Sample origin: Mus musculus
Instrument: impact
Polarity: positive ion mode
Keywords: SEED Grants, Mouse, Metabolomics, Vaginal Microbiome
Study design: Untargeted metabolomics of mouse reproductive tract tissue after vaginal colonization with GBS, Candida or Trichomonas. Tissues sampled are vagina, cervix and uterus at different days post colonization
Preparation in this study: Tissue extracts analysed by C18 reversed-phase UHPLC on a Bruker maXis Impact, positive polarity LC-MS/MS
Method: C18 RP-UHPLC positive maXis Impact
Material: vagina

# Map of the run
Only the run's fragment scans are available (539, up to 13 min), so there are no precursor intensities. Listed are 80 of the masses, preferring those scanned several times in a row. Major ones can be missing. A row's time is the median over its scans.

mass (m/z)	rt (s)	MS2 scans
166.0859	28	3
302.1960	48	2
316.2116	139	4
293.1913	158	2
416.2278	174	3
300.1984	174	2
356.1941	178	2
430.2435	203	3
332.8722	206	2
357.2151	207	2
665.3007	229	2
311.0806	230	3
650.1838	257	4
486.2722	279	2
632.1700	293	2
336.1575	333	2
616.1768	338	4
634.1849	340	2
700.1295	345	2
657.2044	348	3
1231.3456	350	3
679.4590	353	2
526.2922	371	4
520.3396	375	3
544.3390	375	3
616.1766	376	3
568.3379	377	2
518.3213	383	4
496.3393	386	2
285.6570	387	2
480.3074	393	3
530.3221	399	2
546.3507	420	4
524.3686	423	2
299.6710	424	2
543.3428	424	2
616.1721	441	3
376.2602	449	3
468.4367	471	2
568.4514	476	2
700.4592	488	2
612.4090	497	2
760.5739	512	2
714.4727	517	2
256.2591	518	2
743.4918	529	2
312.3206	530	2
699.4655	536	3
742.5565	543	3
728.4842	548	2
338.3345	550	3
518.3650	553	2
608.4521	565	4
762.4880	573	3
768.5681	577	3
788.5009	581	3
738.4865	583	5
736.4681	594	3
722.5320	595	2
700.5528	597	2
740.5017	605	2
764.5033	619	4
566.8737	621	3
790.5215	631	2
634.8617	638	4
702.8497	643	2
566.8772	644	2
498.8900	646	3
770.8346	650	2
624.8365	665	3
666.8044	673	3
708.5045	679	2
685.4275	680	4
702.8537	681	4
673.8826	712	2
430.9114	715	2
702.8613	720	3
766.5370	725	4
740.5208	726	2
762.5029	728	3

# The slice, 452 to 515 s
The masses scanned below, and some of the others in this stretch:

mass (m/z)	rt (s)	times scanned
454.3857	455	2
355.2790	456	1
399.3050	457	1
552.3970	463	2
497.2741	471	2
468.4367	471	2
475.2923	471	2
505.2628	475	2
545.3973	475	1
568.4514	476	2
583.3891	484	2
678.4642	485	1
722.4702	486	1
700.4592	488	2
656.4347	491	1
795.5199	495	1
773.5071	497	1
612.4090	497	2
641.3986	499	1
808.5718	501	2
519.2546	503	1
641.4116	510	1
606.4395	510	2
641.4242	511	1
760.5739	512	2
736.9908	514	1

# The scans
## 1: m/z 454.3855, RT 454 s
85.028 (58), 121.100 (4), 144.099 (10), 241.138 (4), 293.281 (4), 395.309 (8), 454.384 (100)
Ion formula C27H52NO4+; adduct and structure open. Likely class: Fatty Acyls.
Peaks: 85.028: C4H5O2+; 121.100: C9H13+; 293.281: C20H37O+; 454.384: C27H52NO4+ precursor

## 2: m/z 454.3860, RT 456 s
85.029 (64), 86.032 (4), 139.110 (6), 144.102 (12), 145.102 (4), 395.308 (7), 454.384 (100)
Tentatively the lipid CAR 20:1 (C27H52NO4, [M]+).
Peaks: 85.029: C4H5O2+; 144.102: C7H14NO2+; 454.384: C27H52NO4+ precursor

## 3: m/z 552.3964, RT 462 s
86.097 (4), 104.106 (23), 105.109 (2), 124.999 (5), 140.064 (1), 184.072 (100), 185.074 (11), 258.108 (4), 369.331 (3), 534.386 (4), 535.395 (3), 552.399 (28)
C28H59NO7P+; most likely C28H58NO7P as [M+H]+. No structure assigned.
Peaks: 104.106: C5H14NO+; 124.999: C2H6O4P+; 184.072: C5H15NO4P+; 534.386: C28H57NO6P+ (loss of H2O); 552.399: C28H59NO7P+ precursor

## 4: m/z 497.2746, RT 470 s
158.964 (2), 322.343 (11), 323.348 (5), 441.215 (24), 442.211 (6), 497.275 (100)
Ion formula probably C24H41N4O5S+. This scan alone may not settle the call.

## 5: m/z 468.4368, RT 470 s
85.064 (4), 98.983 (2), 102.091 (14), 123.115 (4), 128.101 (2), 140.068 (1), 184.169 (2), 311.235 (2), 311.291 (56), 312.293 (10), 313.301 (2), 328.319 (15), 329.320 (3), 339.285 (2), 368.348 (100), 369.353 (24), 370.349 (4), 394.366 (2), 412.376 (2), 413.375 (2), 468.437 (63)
[M+H]+ of C29H57NO3; a weak lead is CCCCCCCCCCCCCCCCCC(=O)OCCN1C(C)(C)CC(O)CC1(C)C or something close to it.
Peaks: 102.091: C5H12NO+; 311.291: C20H39O2+; 328.319: C20H42NO2+; 368.348: C23H46NO2+; 468.437: C29H58NO3+ precursor

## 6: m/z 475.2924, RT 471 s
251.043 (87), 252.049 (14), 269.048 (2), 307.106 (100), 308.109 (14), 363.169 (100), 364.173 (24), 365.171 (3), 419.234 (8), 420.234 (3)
[M+H]+ of C28H43O4P; best candidate, uncertain: bis(2,4-ditert-butylphenyl) hydrogen phosphate, CC(C)(C)c1ccc(OP(=O)(O)Oc2ccc(C(C)(C)C)cc2C(C)(C)C)c(C(C)(C)C)c1. This scan alone may not settle the call.
Peaks: 307.106: C16H20O4P+; 363.169: C20H28O4P+; 419.234: C24H36O4P+ (loss of C4H8)
Chance of each structure for C28H43O4P [M+H]+: bis(2,4-ditert-butylphenyl) hydrogen phosphate, CC(C)(C)c1ccc(OP(=O)(O)Oc2ccc(C(C)(C)C)cc2C(C)(C)C)c(C(C)(C)C)c1, p=57%; none of these, p=43%

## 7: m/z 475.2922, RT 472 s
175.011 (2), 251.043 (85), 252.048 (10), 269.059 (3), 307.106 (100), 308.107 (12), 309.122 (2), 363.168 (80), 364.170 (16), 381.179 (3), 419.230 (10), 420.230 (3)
[M+H]+ of C28H43O4P; best candidate, uncertain: bis(2,4-ditert-butylphenyl) hydrogen phosphate, CC(C)(C)c1ccc(OP(=O)(O)Oc2ccc(C(C)(C)C)cc2C(C)(C)C)c(C(C)(C)C)c1. This scan alone may not settle the call.
Peaks: 307.106: C16H20O4P+; 363.168: C20H28O4P+; 419.230: C24H36O4P+ (loss of C4H8)
Chance of each structure for C28H43O4P [M+H]+: bis(2,4-ditert-butylphenyl) hydrogen phosphate, CC(C)(C)c1ccc(OP(=O)(O)Oc2ccc(C(C)(C)C)cc2C(C)(C)C)c(C(C)(C)C)c1, p=57%; none of these, p=43%

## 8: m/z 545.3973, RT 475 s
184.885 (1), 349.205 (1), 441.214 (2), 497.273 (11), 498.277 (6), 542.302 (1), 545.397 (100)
Ion formula probably C28H58NaO8+. This ion alone may not settle the call.

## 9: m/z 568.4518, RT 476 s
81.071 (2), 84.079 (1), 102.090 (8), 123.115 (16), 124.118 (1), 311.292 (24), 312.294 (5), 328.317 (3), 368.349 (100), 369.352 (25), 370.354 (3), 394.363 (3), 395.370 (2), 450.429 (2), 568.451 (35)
C33H62NO6+; most likely C33H61NO6 as [M+H]+. No structure assigned.
Peaks: 102.090: C5H12NO+; 123.115: C9H15+; 311.292: C20H39O2+; 368.349: C23H46NO2+; 568.451: C33H62NO6+ precursor
Chance of each structure for C33H61NO6 [M+H]+: CCCCCCCCCCCCCCCCCC(=O)OCCN1C(C)(C)CC(OC(=O)CCC(=O)O)CC1(C)C (in silico), p=21%; none of these, p=79%

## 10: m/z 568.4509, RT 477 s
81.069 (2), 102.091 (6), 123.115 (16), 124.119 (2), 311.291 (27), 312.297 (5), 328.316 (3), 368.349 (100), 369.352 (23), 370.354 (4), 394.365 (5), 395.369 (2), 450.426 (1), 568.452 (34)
C33H62NO6+; most likely C33H61NO6 as [M+H]+. No structure assigned.
Peaks: 102.091: C5H12NO+; 311.291: C20H39O2+; 368.349: C23H46NO2+; 394.365: C25H48NO2+; 568.452: C33H62NO6+ precursor
Chance of each structure for C33H61NO6 [M+H]+: CCCCCCCCCCCCCCCCCC(=O)OCCN1C(C)(C)CC(OC(=O)CCC(=O)O)CC1(C)C (in silico), p=21%; none of these, p=79%

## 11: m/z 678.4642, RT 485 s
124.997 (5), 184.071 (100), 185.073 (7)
Ion formula C35H69NO9P+; adduct and structure open.

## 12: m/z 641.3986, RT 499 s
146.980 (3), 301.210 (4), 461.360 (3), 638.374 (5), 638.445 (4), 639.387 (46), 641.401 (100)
Ion formula probably C36H58NaO8+. This scan alone may not settle the call.

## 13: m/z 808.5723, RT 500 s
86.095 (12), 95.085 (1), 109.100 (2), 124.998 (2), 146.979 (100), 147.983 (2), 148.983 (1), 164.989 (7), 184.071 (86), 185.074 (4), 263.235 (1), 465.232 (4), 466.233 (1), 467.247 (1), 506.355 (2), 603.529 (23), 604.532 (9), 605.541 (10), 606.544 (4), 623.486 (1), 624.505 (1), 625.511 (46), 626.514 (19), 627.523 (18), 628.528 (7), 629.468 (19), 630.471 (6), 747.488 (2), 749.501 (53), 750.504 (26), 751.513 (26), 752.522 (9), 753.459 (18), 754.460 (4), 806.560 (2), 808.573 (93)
Losses from the precursor: C3H9N to 749.501. Small ions: 86.095 C5H12N+.

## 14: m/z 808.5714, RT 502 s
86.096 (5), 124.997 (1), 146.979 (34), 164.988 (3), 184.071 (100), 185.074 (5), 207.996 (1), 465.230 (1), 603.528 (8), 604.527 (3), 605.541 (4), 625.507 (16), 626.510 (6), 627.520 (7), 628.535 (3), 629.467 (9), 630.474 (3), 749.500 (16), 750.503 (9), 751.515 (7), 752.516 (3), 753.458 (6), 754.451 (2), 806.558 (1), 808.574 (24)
Ion formula probably C46H81NO8P+. The selected precursor is its M+2 isotope peak.

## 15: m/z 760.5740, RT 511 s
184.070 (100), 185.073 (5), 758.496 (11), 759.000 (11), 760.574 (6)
Ion formula probably C42H81NO8P+. The selected precursor is its M+2 isotope peak.

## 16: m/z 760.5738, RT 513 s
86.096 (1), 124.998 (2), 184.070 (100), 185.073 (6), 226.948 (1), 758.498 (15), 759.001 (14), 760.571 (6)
Ion formula probably C42H81NO8P+. The selected precursor is its M+2 isotope peak.

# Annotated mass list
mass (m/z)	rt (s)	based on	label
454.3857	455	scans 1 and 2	tentatively CAR 20:1, C27H52NO4 [M]+
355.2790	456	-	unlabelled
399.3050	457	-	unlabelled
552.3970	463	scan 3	probably C28H58NO7P [M+H]+
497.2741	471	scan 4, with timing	tentatively C24H41N4O5S+, though it may just be [M+Na]+ of the molecule that gives 475.2923 (C28H43O4P), usually a lab contaminant
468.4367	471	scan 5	tentatively CCCCCCCCCCCCCCCCCC(=O)OCCN1C(C)(C)CC(O)CC1(C)C or an isomer, C29H57NO3 [M+H]+, usually a lab contaminant
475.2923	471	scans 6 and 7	tentatively bis(2,4-ditert-butylphenyl) hydrogen phosphate, C28H43O4P [M+H]+, usually a lab contaminant
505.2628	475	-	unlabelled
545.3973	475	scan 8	tentatively C28H58NaO8+
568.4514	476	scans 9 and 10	probably C33H61NO6 [M+H]+
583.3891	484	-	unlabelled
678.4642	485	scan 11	C35H69NO9P+
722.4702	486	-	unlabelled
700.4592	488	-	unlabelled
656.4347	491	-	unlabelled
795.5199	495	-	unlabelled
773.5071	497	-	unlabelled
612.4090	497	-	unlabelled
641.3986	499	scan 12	tentatively C36H58NaO8+
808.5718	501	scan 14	perhaps an isotope peak of C46H81NO8P+
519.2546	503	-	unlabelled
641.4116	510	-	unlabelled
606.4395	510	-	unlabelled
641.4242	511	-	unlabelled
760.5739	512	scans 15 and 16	perhaps an isotope peak of C42H81NO8P+
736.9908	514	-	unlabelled